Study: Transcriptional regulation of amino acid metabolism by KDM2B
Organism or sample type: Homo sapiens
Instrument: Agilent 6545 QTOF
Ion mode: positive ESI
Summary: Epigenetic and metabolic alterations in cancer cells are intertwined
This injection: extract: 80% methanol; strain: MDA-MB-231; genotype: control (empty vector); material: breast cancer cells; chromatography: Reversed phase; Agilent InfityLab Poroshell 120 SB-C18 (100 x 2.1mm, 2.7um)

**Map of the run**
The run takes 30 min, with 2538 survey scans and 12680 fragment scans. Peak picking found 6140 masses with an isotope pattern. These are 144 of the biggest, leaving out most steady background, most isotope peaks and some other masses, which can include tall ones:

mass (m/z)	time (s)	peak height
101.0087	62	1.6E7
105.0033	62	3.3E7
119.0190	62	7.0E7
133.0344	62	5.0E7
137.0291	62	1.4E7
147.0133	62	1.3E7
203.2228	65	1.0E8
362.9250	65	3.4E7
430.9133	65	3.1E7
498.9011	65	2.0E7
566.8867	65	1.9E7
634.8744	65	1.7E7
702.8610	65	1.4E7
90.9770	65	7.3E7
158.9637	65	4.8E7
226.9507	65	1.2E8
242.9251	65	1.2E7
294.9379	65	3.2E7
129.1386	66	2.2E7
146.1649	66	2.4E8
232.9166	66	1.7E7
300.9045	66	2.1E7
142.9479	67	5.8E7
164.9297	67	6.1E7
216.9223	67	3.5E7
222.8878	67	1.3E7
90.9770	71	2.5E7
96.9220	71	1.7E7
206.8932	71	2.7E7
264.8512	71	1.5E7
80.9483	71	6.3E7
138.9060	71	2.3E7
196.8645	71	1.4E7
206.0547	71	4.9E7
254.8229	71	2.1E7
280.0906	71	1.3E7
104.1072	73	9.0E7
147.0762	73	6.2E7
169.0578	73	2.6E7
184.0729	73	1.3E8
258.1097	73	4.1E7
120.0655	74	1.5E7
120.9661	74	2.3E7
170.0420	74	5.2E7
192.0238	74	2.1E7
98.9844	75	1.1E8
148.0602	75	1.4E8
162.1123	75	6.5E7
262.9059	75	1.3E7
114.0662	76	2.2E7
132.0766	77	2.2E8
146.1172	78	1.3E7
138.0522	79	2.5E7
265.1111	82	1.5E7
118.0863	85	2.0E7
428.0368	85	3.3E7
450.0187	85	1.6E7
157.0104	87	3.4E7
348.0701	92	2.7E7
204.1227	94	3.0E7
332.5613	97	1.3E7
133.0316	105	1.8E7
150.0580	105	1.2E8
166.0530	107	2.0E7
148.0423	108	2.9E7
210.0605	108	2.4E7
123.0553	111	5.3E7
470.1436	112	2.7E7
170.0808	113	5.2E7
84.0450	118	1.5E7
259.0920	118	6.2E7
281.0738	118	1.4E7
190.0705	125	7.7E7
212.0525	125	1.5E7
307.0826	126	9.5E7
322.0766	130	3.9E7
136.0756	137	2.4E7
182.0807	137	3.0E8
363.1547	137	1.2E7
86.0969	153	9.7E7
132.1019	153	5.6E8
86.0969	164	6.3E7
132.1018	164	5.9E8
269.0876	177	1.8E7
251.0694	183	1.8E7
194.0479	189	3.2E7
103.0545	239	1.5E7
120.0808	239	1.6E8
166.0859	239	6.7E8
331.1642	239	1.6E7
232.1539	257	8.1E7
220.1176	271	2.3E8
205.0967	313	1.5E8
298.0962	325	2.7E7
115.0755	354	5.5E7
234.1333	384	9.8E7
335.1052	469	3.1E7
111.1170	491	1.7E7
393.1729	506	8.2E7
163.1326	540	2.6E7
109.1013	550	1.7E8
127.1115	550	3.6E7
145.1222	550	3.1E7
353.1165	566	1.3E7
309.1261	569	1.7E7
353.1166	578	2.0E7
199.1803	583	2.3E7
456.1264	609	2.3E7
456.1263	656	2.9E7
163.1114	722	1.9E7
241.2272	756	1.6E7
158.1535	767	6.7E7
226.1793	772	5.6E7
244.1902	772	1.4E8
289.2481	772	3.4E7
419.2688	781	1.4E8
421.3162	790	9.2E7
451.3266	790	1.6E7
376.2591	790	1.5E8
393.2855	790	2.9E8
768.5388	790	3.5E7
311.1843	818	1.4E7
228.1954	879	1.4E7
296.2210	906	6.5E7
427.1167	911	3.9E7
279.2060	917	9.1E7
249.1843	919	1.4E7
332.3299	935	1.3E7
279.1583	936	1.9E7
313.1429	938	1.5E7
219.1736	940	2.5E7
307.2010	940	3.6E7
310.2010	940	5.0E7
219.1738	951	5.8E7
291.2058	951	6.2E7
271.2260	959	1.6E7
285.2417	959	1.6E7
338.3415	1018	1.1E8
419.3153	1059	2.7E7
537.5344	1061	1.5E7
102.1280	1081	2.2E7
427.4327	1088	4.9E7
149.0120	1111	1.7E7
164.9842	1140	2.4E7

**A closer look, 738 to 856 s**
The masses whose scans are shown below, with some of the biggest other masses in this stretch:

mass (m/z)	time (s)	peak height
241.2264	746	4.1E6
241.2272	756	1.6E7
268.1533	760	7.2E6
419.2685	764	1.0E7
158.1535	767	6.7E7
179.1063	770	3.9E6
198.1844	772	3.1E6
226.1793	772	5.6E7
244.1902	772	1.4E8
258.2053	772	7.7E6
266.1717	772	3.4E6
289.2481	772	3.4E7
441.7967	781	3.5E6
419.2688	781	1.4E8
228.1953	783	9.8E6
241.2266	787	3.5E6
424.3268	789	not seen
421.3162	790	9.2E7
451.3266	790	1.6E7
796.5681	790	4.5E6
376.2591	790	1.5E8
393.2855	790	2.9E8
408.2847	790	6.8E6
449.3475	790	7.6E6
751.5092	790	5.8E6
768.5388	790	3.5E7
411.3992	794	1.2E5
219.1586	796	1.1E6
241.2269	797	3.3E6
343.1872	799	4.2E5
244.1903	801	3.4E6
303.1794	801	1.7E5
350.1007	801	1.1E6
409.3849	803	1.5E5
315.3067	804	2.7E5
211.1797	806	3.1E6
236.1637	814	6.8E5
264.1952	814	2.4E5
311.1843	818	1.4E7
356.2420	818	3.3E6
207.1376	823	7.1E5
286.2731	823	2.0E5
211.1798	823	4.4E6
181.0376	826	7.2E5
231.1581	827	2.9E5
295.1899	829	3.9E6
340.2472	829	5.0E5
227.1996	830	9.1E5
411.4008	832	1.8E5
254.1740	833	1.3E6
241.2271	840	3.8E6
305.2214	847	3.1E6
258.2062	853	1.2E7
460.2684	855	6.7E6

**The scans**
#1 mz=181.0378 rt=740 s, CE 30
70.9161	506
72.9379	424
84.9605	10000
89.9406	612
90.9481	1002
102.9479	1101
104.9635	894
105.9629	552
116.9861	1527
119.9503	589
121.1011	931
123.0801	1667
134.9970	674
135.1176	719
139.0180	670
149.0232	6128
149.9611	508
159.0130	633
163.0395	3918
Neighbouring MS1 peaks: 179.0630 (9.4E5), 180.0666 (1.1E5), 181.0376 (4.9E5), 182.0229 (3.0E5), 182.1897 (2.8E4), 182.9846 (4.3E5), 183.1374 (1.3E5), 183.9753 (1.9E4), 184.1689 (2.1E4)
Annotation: Reads as metal adduct ion. (p = 0.58)

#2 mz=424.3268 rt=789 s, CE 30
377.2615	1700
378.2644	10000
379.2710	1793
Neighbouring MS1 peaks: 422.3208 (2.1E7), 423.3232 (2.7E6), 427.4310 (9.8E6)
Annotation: Mass differences fit C2H7N to 379.2710. Formula: undetermined. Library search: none.

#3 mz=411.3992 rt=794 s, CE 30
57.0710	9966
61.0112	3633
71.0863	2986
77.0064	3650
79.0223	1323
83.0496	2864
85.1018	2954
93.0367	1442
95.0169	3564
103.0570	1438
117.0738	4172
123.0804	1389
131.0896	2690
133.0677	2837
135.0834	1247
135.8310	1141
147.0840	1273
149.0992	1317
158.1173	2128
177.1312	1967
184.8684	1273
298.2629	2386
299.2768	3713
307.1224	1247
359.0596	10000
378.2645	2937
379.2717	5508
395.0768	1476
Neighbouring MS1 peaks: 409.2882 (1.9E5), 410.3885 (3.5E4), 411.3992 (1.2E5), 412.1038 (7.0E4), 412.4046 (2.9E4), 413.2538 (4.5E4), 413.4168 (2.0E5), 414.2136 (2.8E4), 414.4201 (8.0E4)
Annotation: Small ions: 123.0804 C8H11O+, 85.1018 C6H13+, 83.0496 C5H7O+. Formula: undetermined. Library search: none.

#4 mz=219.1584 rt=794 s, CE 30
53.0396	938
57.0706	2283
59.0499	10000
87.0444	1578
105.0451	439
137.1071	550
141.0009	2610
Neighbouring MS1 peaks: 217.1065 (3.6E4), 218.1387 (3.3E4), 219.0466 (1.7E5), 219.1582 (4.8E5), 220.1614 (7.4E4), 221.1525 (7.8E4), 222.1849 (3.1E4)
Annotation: Ion C11H23O4+, likely [M+H]+ of C11H22O4; structure open. (p = 0.97).
Assigned peaks: 53.0396 C4H5+; 57.0706 C4H9+; 59.0499 C3H7O+; 87.0444 C4H7O2+

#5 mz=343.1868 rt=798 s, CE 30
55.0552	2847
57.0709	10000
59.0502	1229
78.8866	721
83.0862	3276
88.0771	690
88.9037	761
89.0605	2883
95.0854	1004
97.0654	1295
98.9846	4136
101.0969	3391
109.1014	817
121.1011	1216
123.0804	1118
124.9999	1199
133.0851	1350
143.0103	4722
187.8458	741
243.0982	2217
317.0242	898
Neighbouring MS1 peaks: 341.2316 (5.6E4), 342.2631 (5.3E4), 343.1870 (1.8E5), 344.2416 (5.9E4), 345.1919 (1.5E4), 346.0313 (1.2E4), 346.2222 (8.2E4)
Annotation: Ion C14H32O7P+, likely [M+H]+ of C14H31O7P; structure open. (p = 0.93).
Assigned peaks: 55.0552 C4H7+; 57.0709 C4H9+; 59.0502 C3H7O+; 83.0862 C6H11+; 89.0605 C4H9O2+; 95.0854 C7H11+; 97.0654 C6H9O+; 98.9846 H4O4P+; 101.0969 C6H13O+; 109.1014 C8H13+; 121.1011 C9H13+; 123.0804 C8H11O+; 124.9999 C2H6O4P+; 143.0103 C2H8O5P+

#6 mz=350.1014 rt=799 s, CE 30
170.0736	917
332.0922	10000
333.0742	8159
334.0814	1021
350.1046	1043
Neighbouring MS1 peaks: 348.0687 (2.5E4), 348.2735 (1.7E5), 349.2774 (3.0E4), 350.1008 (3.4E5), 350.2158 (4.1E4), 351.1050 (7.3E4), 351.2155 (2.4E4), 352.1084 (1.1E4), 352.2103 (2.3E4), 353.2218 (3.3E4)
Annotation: Ion C20H16NO5+, likely [M+H]+ of C20H15NO5; structure open. (p = 0.94).
Assigned peaks: 332.0922 C20H14NO4+ (H2O lost); 350.1046 precursor
Chance of each structure for C20H15NO5 [M+H]+: NC(=O)c1ccc(Oc2ccc(Oc3ccc(C(=O)O)cc3)cc2)cc1 (in silico) 15%; other 85%

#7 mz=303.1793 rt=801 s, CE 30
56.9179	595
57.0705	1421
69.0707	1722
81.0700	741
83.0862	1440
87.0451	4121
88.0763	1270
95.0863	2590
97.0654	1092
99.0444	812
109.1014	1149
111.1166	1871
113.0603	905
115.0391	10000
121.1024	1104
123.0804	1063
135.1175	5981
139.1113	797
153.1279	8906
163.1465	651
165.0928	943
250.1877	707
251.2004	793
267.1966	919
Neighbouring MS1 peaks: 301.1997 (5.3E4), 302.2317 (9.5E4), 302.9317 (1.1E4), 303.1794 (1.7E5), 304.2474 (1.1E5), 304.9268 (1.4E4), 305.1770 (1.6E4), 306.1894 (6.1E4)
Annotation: Ion C15H27O6+, likely [M+H]+ of C15H26O6; structure open. (p = 0.97).
Assigned peaks: 57.0705 C4H9+; 69.0707 C5H9+; 81.0700 C6H9+; 83.0862 C6H11+; 87.0451 C4H7O2+; 95.0863 C7H11+; 97.0654 C6H9O+; 99.0444 C5H7O2+; 109.1014 C8H13+; 111.1166 C8H15+; 113.0603 C6H9O2+; 115.0391 C5H7O3+; 121.1024 C9H13+; 123.0804 C8H11O+; 135.1175 C10H15+; 139.1113 C9H15O+; 153.1279 C10H17O+

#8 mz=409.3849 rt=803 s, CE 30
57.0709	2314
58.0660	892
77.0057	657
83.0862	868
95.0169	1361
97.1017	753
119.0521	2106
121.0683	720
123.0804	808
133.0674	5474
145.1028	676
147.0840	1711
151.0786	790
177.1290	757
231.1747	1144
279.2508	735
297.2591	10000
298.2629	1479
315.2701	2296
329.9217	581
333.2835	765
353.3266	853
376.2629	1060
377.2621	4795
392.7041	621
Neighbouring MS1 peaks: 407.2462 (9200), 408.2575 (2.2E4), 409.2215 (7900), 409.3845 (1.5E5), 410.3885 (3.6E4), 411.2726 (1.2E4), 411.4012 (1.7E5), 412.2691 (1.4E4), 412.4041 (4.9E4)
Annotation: Small ions: 123.0804 C8H11O+, 97.1017 C7H13+, 83.0862 C6H11+. Formula: undetermined. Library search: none.

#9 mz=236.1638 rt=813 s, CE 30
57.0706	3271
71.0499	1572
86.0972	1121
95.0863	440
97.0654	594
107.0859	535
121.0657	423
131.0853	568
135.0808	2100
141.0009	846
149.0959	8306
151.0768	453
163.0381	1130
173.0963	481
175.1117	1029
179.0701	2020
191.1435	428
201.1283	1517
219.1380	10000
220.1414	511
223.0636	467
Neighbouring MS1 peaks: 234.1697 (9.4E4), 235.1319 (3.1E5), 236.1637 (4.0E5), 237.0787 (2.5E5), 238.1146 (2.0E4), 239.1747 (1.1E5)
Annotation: Ion C14H22NO2+, likely [M+NH4]+ of C14H18O2; structure open. (p = 0.95).
Assigned peaks: 57.0706 C4H9+; 71.0499 C4H7O+; 95.0863 C7H11+; 97.0654 C6H9O+; 107.0859 C8H11+; 121.0657 C8H9O+; 131.0853 C10H11+; 135.0808 C9H11O+; 149.0959 C10H13O+ (C4H9NO lost); 151.0768 C9H11O2+ (C5H11N lost); 173.0963 C12H13O+; 175.1117 C12H15O+ (C2H7NO lost); 191.1435 C13H19O+ (CH3NO lost); 201.1283 C14H17O+ (H2O + NH3 lost); 219.1380 C14H19O2+ (NH3 lost)

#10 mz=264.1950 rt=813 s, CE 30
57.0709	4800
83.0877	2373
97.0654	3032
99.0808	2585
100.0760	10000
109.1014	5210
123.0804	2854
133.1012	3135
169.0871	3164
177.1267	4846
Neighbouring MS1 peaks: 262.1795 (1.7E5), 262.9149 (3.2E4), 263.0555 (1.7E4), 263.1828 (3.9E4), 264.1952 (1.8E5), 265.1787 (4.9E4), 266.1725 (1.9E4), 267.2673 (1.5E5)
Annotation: Ion formula C16H26NO2+; adduct and structure open. (p = 0.94).
Assigned peaks: 57.0709 C4H9+; 97.0654 C6H9O+; 99.0808 C6H11O+; 100.0760 C5H10NO+; 109.1014 C8H13+; 123.0804 C8H11O+; 133.1012 C10H13+

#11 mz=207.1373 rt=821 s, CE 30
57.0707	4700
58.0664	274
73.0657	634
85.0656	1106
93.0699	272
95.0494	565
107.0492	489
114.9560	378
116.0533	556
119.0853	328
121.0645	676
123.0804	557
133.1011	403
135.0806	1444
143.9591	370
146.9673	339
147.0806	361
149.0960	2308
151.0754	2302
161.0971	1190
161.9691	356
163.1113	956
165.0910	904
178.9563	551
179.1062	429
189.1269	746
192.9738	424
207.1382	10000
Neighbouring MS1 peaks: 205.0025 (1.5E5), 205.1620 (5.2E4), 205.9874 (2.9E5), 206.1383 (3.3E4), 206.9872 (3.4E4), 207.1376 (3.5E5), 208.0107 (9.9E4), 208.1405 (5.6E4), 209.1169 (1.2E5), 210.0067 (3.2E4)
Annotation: Ion C13H19O2+, likely [M+H]+ of C13H18O2; structure open. (p = 0.92).
Assigned peaks: 57.0707 C4H9+; 73.0657 C4H9O+; 85.0656 C5H9O+; 93.0699 C7H9+; 95.0494 C6H7O+; 107.0492 C7H7O+; 119.0853 C9H11+ (C4H8O2 lost); 121.0645 C8H9O+ (C5H10O lost); 123.0804 C8H11O+ (C5H8O lost); 133.1011 C10H13+ (C3H6O2 lost); 135.0806 C9H11O+ (C4H8O lost); 147.0806 C10H11O+ (C3H8O lost); 149.0960 C10H13O+ (C3H6O lost); 151.0754 C9H11O2+ (C4H8 lost); 161.0971 C11H13O+ (C2H6O lost); 165.0910 C10H13O2+ (C3H6 lost); 207.1382 precursor

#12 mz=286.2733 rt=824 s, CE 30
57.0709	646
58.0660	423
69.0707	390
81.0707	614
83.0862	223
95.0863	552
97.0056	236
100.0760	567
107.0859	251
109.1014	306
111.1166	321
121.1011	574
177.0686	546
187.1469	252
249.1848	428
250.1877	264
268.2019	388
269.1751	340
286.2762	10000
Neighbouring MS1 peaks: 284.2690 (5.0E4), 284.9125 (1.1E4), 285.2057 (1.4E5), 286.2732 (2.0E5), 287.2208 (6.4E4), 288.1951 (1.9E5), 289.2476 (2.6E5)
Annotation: Ion formula C17H36NO2+; adduct and structure open. (p = 0.97).
Assigned peaks: 57.0709 C4H9+; 58.0660 C3H8N+; 69.0707 C5H9+; 81.0707 C6H9+; 83.0862 C6H11+; 95.0863 C7H11+; 100.0760 C5H10NO+; 107.0859 C8H11+; 109.1014 C8H13+; 111.1166 C8H15+; 121.1011 C9H13+; 286.2762 precursor

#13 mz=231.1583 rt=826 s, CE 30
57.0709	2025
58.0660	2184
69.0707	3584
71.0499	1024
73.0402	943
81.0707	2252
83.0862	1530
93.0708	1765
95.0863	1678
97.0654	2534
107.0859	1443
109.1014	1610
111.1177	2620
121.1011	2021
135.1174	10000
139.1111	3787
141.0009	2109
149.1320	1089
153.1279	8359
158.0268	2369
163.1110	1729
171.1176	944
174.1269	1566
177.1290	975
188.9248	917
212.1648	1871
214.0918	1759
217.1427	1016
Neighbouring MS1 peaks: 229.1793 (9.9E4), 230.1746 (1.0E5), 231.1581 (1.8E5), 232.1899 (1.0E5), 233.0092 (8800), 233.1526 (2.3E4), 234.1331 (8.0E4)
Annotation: Ion C12H23O4+, likely [M+H]+ of C12H22O4; structure open. (p = 0.98).
Assigned peaks: 57.0709 C4H9+; 69.0707 C5H9+; 71.0499 C4H7O+; 81.0707 C6H9+; 83.0862 C6H11+; 93.0708 C7H9+; 95.0863 C7H11+; 97.0654 C6H9O+; 107.0859 C8H11+; 109.1014 C8H13+; 111.1177 C8H15+; 121.1011 C9H13+; 135.1174 C10H15+; 149.1320 C11H17+; 153.1279 C10H17O+ (C2H6O3 lost); 177.1290 C12H17O+ (3 H2O lost)
Chance of each structure for C12H22O4 [M+H]+: Dodecanedioic acid, O=C(O)CCCCCCCCCCC(=O)O 28%; 11-methoxy-11-oxoundecanoic acid, COC(=O)CCCCCCCCCC(=O)O 12%; other 60%

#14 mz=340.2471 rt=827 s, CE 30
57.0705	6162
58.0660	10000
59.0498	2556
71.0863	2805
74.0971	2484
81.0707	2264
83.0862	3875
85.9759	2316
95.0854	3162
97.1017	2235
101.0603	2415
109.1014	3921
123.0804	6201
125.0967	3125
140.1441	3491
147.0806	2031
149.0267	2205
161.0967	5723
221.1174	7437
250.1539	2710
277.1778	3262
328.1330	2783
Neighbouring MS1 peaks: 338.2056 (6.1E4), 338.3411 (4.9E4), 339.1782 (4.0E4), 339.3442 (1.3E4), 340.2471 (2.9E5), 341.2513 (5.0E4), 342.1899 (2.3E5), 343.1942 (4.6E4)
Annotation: Ion formula C19H34NO4+; adduct and structure open. (p = 0.95).
Assigned peaks: 57.0705 C4H9+; 59.0498 C3H7O+; 71.0863 C5H11+; 81.0707 C6H9+; 83.0862 C6H11+; 95.0854 C7H11+; 97.1017 C7H13+; 101.0603 C5H9O2+; 109.1014 C8H13+; 123.0804 C8H11O+; 125.0967 C8H13O+; 147.0806 C10H11O+; 161.0967 C11H13O+

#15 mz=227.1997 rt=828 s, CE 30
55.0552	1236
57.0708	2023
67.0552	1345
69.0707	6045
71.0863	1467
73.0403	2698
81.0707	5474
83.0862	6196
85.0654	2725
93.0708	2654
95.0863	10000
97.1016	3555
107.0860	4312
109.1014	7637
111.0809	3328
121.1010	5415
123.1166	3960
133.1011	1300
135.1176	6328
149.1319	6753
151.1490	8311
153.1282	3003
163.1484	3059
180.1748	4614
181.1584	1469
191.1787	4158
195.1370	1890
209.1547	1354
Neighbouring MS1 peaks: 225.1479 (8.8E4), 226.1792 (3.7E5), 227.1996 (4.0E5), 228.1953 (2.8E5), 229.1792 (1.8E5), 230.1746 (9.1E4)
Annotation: Ion C14H27O2+, likely [M+H]+ of C14H26O2; structure open. (p = 0.93).
Assigned peaks: 55.0552 C4H7+; 57.0708 C4H9+; 67.0552 C5H7+; 69.0707 C5H9+; 71.0863 C5H11+; 81.0707 C6H9+; 83.0862 C6H11+; 85.0654 C5H9O+; 93.0708 C7H9+; 95.0863 C7H11+; 97.1016 C7H13+; 107.0860 C8H11+; 109.1014 C8H13+; 111.0809 C7H11O+; 121.1010 C9H13+; 123.1166 C9H15+; 151.1490 C11H19+ (C3H8O2 lost); 153.1282 C10H17O+ (C4H10O lost); 163.1484 C12H19+; 181.1584 C12H21O+ (C2H6O lost)

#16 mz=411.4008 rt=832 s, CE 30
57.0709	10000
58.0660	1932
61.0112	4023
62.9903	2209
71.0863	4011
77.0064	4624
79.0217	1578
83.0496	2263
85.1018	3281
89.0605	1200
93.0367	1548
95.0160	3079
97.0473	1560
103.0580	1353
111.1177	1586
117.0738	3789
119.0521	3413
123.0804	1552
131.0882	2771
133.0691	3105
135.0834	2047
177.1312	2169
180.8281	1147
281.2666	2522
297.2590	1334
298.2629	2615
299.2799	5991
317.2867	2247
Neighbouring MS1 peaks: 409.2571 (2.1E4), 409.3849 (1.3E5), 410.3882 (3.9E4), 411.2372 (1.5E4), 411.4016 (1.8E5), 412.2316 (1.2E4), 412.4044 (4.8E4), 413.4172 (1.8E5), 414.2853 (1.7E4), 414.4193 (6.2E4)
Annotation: Small ions: 123.0804 C8H11O+, 111.1177 C8H15+, 89.0605 C4H9O2+, 85.1018 C6H13+, 83.0496 C5H7O+. Formula: undetermined. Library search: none.

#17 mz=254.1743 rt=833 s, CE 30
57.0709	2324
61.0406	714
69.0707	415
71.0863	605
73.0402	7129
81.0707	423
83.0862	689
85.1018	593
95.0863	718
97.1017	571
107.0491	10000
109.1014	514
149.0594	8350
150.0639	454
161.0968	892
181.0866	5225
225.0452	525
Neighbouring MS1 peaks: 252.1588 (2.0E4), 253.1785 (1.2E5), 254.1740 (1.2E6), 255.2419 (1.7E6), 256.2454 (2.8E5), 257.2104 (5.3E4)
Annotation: Ion C14H24NO3+, likely [M+NH4]+ of C14H20O3; structure open. (p = 0.95).
Assigned peaks: 57.0709 C4H9+; 69.0707 C5H9+; 71.0863 C5H11+; 81.0707 C6H9+; 83.0862 C6H11+; 85.1018 C6H13+; 95.0863 C7H11+; 97.1017 C7H13+; 107.0491 C7H7O+; 109.1014 C8H13+; 161.0968 C11H13O+; 181.0866 C10H13O3+ (C4H11N lost)
Chance of each structure for C14H20O3 [M+NH4]+: methyl 3-[4-[(2-methylpropan-2-yl)oxy]phenyl]propanoate, COC(=O)CCc1ccc(OC(C)(C)C)cc1 29%; other 71%

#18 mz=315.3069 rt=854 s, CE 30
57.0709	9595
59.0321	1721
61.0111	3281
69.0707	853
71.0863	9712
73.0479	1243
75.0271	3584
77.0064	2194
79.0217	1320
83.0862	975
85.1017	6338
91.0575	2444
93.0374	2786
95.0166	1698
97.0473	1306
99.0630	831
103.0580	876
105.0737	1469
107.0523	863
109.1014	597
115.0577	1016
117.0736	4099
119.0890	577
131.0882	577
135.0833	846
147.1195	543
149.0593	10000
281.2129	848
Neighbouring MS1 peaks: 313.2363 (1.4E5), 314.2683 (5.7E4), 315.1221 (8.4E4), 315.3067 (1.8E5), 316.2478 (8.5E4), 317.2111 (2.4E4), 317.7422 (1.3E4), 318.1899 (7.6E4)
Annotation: Small ions: 109.1014 C8H13+, 85.1017 C6H13+, 83.0862 C6H11+, 71.0863 C5H11+. Formula: undetermined. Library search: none.

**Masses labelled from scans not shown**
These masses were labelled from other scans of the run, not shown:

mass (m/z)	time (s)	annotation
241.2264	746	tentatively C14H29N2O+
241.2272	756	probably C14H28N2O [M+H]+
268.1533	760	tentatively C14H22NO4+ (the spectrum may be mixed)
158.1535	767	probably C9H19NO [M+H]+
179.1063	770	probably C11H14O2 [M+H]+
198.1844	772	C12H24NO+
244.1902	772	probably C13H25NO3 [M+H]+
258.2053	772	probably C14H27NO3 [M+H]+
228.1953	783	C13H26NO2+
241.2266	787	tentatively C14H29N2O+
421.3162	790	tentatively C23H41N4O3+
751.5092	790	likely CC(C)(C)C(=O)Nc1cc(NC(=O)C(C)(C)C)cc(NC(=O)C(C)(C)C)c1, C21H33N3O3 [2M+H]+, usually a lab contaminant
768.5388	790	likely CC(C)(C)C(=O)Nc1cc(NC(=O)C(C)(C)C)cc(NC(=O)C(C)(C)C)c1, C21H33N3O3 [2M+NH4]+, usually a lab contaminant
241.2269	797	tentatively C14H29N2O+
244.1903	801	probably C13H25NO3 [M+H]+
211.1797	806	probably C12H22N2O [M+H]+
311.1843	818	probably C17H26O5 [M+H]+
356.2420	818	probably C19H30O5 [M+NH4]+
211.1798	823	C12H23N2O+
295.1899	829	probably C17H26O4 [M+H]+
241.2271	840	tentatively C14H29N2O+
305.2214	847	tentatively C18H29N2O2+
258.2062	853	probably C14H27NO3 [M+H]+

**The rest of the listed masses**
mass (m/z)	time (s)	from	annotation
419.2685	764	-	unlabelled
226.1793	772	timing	probably [M+H-H2O]+ of the molecule that gives 244.1902 (C13H25NO3)
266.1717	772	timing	probably [M+Na]+ of the molecule that gives 244.1902 (C13H25NO3)
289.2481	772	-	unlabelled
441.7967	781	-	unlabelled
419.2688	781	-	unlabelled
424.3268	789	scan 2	unlabelled
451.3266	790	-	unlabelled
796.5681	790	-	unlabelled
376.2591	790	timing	probably [M+H]+ of the molecule that gives 768.5388 (C21H33N3O3), usually a lab contaminant
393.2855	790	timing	probably [M+NH4]+ of the molecule that gives 768.5388 (C21H33N3O3), usually a lab contaminant
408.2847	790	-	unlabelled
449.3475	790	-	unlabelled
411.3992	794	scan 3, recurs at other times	unlabelled (perhaps background, or a peak's tail)
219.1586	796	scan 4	probably C11H22O4 [M+H]+
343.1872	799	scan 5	probably C14H31O7P [M+H]+
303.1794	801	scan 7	probably C15H26O6 [M+H]+
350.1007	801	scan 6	probably C20H15NO5 [M+H]+
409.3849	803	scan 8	unlabelled
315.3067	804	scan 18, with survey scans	probably an isotope peak of 314.3039
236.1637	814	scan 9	probably C14H18O2 [M+NH4]+
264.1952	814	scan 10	C16H26NO2+
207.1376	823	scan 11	probably C13H18O2 [M+H]+
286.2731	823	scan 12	C17H36NO2+
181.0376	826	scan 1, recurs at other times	probably a metal adduct ion (perhaps background, or a peak's tail)
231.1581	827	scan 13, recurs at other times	probably C12H22O4 [M+H]+ (perhaps background, or a peak's tail)
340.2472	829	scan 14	C19H34NO4+
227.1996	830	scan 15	probably C14H26O2 [M+H]+
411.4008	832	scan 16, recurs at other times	unlabelled (perhaps background, or a peak's tail)
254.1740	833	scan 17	probably C14H20O3 [M+NH4]+
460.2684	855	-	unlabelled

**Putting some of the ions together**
- At 772 s, 3 masses probably come from one molecule, C13H25NO3: 244.1902 [M+H]+, 266.1717 [M+Na]+ and 226.1793 [M+H-H2O]+.
- At 790 s, 3 masses probably come from one molecule, likely CC(C)(C)C(=O)Nc1cc(NC(=O)C(C)(C)C)cc(NC(=O)C(C)(C)C)c1 (C21H33N3O3), usually a lab contaminant: 768.5388 [2M+NH4]+, 376.2591 [M+H]+ and 393.2855 [M+NH4]+.